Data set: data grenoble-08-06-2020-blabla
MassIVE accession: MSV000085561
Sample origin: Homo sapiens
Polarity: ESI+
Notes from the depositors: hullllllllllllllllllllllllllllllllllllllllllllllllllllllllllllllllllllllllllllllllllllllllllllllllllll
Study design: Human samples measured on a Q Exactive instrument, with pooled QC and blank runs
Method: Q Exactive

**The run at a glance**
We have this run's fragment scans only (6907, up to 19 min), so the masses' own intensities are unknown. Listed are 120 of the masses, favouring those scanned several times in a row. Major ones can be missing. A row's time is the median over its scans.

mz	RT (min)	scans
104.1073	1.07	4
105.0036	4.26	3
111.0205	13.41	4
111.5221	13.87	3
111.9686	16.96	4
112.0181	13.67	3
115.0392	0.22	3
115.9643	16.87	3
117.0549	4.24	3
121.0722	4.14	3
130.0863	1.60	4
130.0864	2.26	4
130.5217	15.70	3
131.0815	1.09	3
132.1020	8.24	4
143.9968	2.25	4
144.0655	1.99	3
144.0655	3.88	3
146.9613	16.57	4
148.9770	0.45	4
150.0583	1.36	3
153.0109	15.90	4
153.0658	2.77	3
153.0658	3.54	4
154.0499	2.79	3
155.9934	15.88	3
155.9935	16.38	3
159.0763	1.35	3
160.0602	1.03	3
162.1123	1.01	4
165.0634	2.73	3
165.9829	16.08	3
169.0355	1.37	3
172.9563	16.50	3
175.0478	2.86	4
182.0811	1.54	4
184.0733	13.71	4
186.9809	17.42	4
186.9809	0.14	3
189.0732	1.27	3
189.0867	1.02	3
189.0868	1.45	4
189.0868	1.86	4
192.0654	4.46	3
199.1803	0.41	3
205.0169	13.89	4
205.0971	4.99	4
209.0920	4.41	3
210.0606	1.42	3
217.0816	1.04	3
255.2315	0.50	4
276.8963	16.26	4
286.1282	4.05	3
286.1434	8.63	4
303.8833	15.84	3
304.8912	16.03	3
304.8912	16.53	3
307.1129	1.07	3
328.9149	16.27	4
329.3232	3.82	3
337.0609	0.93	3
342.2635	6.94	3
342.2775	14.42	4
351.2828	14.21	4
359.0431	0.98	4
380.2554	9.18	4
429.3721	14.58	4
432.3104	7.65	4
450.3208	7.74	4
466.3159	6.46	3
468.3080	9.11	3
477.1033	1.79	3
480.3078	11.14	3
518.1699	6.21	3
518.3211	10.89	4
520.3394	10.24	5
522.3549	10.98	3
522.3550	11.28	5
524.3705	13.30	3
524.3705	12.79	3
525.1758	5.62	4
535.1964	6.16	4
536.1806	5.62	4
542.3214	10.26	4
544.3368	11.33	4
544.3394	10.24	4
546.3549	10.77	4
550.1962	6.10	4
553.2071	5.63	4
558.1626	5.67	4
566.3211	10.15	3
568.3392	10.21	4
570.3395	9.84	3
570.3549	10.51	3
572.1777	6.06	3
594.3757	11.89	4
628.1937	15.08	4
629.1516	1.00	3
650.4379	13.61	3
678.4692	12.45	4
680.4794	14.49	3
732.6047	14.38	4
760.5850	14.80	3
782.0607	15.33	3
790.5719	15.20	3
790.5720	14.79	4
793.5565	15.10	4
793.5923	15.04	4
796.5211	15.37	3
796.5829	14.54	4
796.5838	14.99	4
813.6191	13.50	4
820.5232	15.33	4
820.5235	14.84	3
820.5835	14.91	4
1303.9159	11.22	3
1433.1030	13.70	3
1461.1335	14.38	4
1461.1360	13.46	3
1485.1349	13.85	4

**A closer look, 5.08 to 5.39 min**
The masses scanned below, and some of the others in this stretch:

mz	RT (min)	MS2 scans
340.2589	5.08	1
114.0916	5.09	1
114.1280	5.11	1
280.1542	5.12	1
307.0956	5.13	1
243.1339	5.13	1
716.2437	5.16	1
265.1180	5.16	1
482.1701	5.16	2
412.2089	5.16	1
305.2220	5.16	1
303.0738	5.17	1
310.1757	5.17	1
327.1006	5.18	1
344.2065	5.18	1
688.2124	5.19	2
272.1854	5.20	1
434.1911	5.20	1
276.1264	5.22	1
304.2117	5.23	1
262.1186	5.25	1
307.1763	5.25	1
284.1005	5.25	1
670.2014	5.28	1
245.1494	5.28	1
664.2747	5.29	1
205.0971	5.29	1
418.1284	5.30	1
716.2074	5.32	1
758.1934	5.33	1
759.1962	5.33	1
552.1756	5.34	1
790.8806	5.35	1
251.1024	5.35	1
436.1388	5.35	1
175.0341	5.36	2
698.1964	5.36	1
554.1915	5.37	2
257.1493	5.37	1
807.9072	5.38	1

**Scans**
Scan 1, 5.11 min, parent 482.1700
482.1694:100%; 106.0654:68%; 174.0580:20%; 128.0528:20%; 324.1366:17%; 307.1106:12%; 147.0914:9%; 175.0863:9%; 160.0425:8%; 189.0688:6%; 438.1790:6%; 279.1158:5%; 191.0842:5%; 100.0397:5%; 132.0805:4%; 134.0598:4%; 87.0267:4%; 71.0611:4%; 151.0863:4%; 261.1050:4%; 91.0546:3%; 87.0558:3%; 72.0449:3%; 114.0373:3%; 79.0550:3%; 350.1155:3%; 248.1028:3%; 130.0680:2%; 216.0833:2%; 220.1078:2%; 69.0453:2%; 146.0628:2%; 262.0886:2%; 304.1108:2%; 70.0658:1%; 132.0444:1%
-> Ion C20H28N5O7S+, likely [M+H]+ of C20H27N5O7S; structure open. Confidence 0.75.
Peak formulas, by exact mass: 482.1694 = C20H28N5O7S+ precursor; 307.1106 = C13H17N5O2S+•; 175.0863 = C10H11N2O+; 174.0580 = C7H12NO2S+; 160.0425 = C6H10NO2S+; 151.0863 = C8H11N2O+; 147.0914 = C9H11N2+; 134.0598 = C8H8NO+; 132.0805 = C9H10N+; 128.0528 = C6H10NS+; 114.0373 = C5H8NS+; 106.0654 = C7H8N+; 100.0397 = C4H6NO2+; 91.0546 = C7H7+; 87.0558 = C3H7N2O+; 87.0267 = C4H7S+; 79.0550 = C6H7+; 72.0449 = C3H6NO+; 71.0611 = C3H7N2+

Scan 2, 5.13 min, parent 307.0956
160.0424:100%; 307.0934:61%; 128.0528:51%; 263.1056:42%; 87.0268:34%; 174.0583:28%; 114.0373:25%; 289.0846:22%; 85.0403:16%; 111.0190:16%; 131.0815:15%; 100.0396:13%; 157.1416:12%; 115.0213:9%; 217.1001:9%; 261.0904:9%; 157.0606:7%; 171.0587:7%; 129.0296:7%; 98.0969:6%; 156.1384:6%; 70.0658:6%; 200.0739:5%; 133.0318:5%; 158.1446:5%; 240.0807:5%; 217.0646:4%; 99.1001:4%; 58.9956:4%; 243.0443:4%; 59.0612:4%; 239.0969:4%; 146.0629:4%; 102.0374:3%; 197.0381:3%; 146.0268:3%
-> Fragments with one fitting formula: 156.1384 C9H18NO+, 131.0815 C5H11N2O2+, 111.0190 C4H3N2O2+, 100.0396 C4H6NO2+, 98.0969 C6H12N+, 85.0403 C3H5N2O+, 70.0658 C4H8N+. No confident formula. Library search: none.

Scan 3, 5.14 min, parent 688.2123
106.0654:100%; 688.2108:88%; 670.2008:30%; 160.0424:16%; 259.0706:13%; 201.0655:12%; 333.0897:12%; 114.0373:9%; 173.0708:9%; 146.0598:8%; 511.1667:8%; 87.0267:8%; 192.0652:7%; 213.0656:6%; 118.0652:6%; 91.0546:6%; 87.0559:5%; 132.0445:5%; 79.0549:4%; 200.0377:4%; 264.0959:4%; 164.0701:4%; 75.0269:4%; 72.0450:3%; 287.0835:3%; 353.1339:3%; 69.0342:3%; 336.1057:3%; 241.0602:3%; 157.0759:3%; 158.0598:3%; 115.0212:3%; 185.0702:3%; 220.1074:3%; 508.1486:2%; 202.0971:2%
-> Fragments with one fitting formula: 118.0652 C8H8N+, 106.0654 C7H8N+, 91.0546 C7H7+, 87.0559 C3H7N2O+. Candidate ion formulas, none certain: C37H28F2N7O5+ 0.25; C26H33F3N9O8S+ 0.25. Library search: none.

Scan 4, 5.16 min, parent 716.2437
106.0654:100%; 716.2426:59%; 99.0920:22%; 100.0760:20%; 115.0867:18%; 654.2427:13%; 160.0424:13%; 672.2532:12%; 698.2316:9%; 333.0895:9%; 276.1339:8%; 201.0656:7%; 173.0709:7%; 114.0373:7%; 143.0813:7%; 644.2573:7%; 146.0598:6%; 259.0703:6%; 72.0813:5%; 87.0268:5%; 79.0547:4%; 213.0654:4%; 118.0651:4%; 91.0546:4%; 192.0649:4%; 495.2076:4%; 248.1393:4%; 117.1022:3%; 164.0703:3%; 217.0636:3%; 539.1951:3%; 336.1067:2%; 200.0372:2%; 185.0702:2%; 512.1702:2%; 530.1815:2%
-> Fragments with one fitting formula: 173.0709 C10H9N2O+, 115.0867 C5H11N2O+, 106.0654 C7H8N+, 100.0760 C5H10NO+, 99.0920 C5H11N2+, 72.0813 C4H10N+. Candidate ion formulas, none certain: C28H37F3N9O8S+ 0.33; C36H36F2N7O5S+ 0.33. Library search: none.

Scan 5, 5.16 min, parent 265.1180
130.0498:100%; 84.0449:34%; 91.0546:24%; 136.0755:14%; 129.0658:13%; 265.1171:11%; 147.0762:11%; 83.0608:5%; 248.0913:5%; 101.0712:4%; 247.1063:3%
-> Neutral formula C13H16N2O4 ([M+H]+); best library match Phenylacetylglutamine, SMILES NC(=O)CCC(NC(=O)Cc1ccccc1)C(=O)O.
Peak formulas, by exact mass: 265.1171 = C13H17N2O4+ precursor; 147.0762 = C5H11N2O3+ from *NC(CCC(N)=O)C(=O)O; 136.0755 = C8H10NO+ from *NC(=O)Cc1ccccc1; 130.0498 = C5H8NO3+ from *C(CCC(N)=O)C(=O)O; 129.0658 = C5H9N2O2+; 101.0712 = C4H9N2O+; 91.0546 = C7H7+ benzyl/tropylium; 84.0449 = C4H6NO+; 83.0608 = C4H7N2+

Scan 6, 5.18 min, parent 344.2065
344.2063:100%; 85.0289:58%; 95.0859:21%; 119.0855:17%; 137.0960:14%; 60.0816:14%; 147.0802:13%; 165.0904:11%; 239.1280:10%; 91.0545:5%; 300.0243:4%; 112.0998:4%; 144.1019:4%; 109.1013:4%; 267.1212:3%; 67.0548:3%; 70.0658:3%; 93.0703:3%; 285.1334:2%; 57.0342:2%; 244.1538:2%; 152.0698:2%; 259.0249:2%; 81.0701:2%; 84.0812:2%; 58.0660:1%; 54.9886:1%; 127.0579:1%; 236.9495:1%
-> Level 3: CAR 10:2;O2 | C17H29NO6 | [M+H]+.
Peak formulas, by exact mass: 344.2063 = C17H30NO6+ precursor; 239.1280 = C13H19O4+; 147.0802 = C10H11O+; 144.1019 = C7H14NO2+; 137.0960 = C9H13O+; 119.0855 = C9H11+; 109.1013 = C8H13+; 95.0859 = C7H11+; 93.0703 = C7H9+; 91.0545 = C7H7+; 85.0289 = C4H5O2+; 70.0658 = C4H8N+; 67.0548 = C5H7+; 60.0816 = C3H10N+

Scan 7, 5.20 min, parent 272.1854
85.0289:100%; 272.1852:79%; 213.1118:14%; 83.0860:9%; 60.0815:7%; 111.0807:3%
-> CAR 7:1, C14H25NO4, [M+H]+; acylcarnitine by its class-specific fragments.
Peak formulas, by exact mass: 272.1852 = C14H26NO4+ precursor; 213.1118 = C11H17O4+; 85.0289 = C4H5O2+; 83.0860 = C6H11+; 60.0815 = C3H10N+

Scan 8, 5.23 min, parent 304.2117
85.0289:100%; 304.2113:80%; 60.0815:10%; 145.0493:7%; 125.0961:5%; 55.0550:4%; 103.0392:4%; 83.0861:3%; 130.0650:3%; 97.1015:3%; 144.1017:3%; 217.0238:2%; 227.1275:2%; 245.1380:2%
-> CAR 8:0;O, C15H29NO5, [M+H]+; acylcarnitine by its class-specific fragments.
Peak formulas, by exact mass: 304.2113 = C15H30NO5+ precursor; 145.0493 = C6H9O4+; 125.0961 = C8H13O+; 85.0289 = C4H5O2+; 60.0815 = C3H10N+

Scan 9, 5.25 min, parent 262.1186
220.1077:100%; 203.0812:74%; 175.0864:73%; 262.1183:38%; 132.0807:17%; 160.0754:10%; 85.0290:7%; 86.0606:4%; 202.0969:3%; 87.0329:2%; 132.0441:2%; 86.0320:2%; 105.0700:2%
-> Ion C13H16N3O3+, likely [M+H]+ of C13H15N3O3; structure open. Confidence 0.88.
Possible structures for C13H15N3O3 [M+H]+ (probability): CC(=O)NCCN1C(=O)NC(c2ccccc2)C1=O (in silico): 0.16; none of these: 0.84
Peak formulas, by exact mass: 262.1183 = C13H16N3O3+ precursor; 220.1077 = C11H14N3O2+; 203.0812 = C11H11N2O2+; 175.0864 = C10H11N2O+; 160.0754 = C10H10NO+; 132.0807 = C9H10N+; 85.0290 = C4H5O2+

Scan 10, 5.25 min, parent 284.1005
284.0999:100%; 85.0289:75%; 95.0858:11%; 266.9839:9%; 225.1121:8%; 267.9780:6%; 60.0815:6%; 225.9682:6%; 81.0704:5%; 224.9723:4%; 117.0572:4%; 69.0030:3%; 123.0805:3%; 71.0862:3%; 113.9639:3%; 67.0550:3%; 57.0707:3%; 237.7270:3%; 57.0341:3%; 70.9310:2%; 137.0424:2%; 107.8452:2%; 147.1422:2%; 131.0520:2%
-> Appears at about the same time as scan 9, and together they fit one molecule, C13H15N3O3, as [M+H]+ there and [M+Na]+ here. So this ion is probably C13H15N3NaO3+.
Peak formulas, by exact mass: 284.0999 = C13H15N3NaO3+ precursor; 123.0805 = C8H11O+; 95.0858 = C7H11+; 85.0289 = C4H5O2+; 81.0704 = C6H9+; 60.0815 = C3H10N+

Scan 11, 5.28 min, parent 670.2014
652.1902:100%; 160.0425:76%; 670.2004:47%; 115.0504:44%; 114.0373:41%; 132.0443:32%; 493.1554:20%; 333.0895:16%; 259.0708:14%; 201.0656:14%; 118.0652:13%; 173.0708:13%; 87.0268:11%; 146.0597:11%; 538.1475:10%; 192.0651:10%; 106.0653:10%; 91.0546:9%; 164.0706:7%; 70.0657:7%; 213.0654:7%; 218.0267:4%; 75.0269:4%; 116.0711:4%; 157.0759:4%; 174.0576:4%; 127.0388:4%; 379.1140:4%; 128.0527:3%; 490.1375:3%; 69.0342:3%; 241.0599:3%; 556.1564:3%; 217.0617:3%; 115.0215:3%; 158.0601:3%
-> Fragments with one fitting formula: 132.0443 C8H6NO+, 118.0652 C8H8N+, 115.0504 C4H7N2O2+, 106.0653 C7H8N+, 91.0546 C7H7+, 70.0657 C4H8N+. Candidate ion formulas, none certain: C37H26F2N7O4+ 0.50; C29H30F2N9O6S+ 0.50. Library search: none.

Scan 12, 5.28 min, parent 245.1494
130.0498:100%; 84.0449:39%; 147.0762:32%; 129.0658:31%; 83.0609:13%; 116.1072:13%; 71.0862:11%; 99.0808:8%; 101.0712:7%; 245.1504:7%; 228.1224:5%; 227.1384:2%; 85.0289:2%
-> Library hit: CCCCCC(=O)NC(CCC(N)=O)C(=O)O; C11H20N2O4; [M+H]+.
Peak formulas, by exact mass: 245.1504 = C11H21N2O4+ precursor; 147.0762 = C5H11N2O3+ from *NC(CCC(N)=O)C(=O)O; 130.0498 = C5H8NO3+ from *C(CCC(N)=O)C(=O)O; 129.0658 = C5H9N2O2+; 116.1072 = C6H14NO+ from *NC(=O)CCCCC; 101.0712 = C4H9N2O+; 99.0808 = C6H11O+ from *C(=O)CCCCC; 84.0449 = C4H6NO+; 83.0609 = C4H7N2+; 71.0862 = C5H11+ from *CCCCC

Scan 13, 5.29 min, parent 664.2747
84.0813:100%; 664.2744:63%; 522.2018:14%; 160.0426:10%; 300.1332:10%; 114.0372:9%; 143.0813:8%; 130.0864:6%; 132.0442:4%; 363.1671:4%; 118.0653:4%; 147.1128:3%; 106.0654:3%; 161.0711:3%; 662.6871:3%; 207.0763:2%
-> Fragments with one fitting formula: 130.0864 C6H12NO2+, 84.0813 C5H10N+. Commonly read as 84.0813 (lysine or pipecolate immonium), though other structures fit. No confident formula. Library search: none.

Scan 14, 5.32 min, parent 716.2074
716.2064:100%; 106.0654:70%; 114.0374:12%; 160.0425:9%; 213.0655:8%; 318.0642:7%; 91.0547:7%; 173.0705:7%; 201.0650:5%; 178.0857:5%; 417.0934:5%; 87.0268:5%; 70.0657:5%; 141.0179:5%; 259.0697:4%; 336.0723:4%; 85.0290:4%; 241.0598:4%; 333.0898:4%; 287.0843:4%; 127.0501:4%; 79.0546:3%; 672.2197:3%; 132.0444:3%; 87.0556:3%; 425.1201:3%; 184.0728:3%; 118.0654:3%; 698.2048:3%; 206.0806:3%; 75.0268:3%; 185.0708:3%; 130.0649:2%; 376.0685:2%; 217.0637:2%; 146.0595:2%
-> Fragments with one fitting formula: 127.0501 C5H7N2O2+, 106.0654 C7H8N+, 91.0547 C7H7+, 85.0290 C4H5O2+, 70.0657 C4H8N+. No confident formula. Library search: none.

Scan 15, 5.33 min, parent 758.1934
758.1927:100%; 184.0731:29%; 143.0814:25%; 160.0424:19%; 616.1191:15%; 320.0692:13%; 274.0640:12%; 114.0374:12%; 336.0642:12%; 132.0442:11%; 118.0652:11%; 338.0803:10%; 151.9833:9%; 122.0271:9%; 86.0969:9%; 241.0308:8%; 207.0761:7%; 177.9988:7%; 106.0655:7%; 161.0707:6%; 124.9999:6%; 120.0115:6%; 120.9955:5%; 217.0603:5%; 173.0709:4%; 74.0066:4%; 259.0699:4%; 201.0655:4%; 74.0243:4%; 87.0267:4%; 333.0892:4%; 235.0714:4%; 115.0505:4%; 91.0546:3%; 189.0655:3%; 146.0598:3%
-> Fragments with one fitting formula: 143.0814 C6H11N2O2+, 132.0442 C8H6NO+, 118.0652 C8H8N+, 115.0505 C4H7N2O2+, 106.0655 C7H8N+, 91.0546 C7H7+, 86.0969 C5H12N+, 74.0243 C2H4NO2+. No confident formula. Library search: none.

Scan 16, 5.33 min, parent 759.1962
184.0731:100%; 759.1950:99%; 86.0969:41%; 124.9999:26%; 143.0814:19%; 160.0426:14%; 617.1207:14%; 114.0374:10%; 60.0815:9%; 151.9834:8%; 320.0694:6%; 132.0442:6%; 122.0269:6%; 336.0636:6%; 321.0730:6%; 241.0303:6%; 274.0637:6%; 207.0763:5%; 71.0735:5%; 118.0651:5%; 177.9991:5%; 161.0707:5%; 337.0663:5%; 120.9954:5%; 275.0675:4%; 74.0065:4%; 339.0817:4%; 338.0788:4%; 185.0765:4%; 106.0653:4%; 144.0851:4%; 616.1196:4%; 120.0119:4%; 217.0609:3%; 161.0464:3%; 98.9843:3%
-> Fragments with one fitting formula: 143.0814 C6H11N2O2+, 118.0651 C8H8N+, 86.0969 C5H12N+. No confident formula. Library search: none.

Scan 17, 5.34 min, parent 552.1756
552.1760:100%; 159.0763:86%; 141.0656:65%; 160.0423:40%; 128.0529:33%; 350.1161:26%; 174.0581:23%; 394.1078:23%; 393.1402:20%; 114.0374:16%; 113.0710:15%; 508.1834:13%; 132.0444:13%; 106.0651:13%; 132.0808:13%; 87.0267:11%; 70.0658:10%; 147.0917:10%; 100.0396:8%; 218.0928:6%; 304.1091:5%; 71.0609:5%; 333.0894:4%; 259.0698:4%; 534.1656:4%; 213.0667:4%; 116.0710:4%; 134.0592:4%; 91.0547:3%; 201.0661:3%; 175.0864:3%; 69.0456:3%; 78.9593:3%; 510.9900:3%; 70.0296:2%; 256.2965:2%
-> Fragments with one fitting formula: 147.0917 C9H11N2+, 132.0808 C9H10N+, 132.0444 C8H6NO+, 113.0710 C5H9N2O+, 106.0651 C7H8N+, 100.0396 C4H6NO2+, 71.0609 C3H7N2+, 70.0658 C4H8N+. No confident formula. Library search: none.

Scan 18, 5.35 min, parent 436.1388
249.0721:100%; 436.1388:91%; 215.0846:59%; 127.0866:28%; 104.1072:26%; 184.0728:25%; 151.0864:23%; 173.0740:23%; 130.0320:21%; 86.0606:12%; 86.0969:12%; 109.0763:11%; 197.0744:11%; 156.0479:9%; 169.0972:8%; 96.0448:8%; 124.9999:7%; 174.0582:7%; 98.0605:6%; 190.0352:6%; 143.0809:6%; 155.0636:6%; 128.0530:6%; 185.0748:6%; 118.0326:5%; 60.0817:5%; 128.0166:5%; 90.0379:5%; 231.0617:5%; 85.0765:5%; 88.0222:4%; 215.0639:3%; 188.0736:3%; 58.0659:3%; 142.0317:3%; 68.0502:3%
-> Fragments with one fitting formula: 169.0972 C8H13N2O2+, 127.0866 C6H11N2O+, 109.0763 C6H9N2+, 104.1072 C5H14NO+, 98.0605 C5H8NO+, 96.0448 C5H6NO+, 86.0969 C5H12N+, 86.0606 C4H8NO+. Commonly read as 104.1072 (choline), though other structures fit. No confident formula. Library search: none.

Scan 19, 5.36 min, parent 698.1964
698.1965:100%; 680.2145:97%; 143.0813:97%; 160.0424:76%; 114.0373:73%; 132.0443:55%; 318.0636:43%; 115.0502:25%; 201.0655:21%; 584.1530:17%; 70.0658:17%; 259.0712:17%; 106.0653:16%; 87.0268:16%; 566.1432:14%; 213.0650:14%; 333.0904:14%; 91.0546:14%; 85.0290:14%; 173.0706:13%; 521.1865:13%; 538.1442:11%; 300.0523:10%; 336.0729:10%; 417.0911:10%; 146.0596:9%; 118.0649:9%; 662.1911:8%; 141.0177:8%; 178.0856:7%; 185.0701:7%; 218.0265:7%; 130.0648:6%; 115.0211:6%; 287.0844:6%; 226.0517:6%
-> Fragments with one fitting formula: 132.0443 C8H6NO+, 118.0649 C8H8N+, 115.0502 C4H7N2O2+, 106.0653 C7H8N+, 91.0546 C7H7+, 85.0290 C4H5O2+. No confident formula. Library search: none.

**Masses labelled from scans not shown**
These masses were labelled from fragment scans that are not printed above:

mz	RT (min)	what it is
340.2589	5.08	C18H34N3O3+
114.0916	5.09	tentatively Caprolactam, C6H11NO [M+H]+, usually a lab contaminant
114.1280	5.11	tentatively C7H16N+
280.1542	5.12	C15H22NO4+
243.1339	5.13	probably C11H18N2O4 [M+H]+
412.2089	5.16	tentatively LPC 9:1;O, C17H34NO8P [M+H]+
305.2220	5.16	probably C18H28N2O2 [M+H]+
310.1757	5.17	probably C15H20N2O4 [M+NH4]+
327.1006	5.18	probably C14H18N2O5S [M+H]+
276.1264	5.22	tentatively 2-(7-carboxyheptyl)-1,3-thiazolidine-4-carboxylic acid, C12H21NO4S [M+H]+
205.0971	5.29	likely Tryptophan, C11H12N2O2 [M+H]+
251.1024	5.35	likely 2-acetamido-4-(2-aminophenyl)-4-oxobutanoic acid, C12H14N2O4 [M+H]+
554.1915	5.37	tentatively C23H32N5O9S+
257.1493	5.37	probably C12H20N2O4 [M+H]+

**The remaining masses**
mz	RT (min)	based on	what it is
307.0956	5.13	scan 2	unassigned
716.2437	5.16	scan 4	unassigned
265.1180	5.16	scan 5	putatively Phenylacetylglutamine, C13H16N2O4 [M+H]+
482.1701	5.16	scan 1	probably C20H27N5O7S [M+H]+
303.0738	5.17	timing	probably [M+K]+ of the molecule that gives 265.1180 (putatively Phenylacetylglutamine)
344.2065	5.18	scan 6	CAR 10:2;O2, C17H29NO6 [M+H]+
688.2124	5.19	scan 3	unassigned
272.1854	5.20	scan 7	CAR 7:1, C14H25NO4 [M+H]+
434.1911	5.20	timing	probably [M+Na]+ of the molecule that gives 412.2089 (tentatively LPC 9:1;O)
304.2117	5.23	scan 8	CAR 8:0;O, C15H29NO5 [M+H]+
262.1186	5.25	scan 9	probably C13H15N3O3 [M+H]+
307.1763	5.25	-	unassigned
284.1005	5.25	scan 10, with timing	probably [M+Na]+ of the molecule that gives 262.1186 (C13H15N3O3)
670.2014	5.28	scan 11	unassigned
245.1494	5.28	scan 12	putatively CCCCCC(=O)NC(CCC(N)=O)C(=O)O, C11H20N2O4 [M+H]+
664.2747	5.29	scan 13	unassigned
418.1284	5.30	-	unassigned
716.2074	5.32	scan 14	unassigned
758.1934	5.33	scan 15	unassigned
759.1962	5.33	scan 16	unassigned
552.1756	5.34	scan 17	unassigned
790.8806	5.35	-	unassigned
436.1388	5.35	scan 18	unassigned
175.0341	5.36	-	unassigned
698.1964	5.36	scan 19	unassigned
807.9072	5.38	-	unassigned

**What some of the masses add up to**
- At 5.16 min, 2 masses probably come from one molecule, putatively Phenylacetylglutamine (C13H16N2O4): 265.1180 [M+H]+ and 303.0738 [M+K]+.
- At 5.16 min, 2 masses probably come from one molecule, tentatively LPC 9:1;O (C17H34NO8P): 412.2089 [M+H]+ and 434.1911 [M+Na]+.
- At 5.25 min, 2 masses probably come from one molecule, C13H15N3O3: 262.1186 [M+H]+ and 284.1005 [M+Na]+.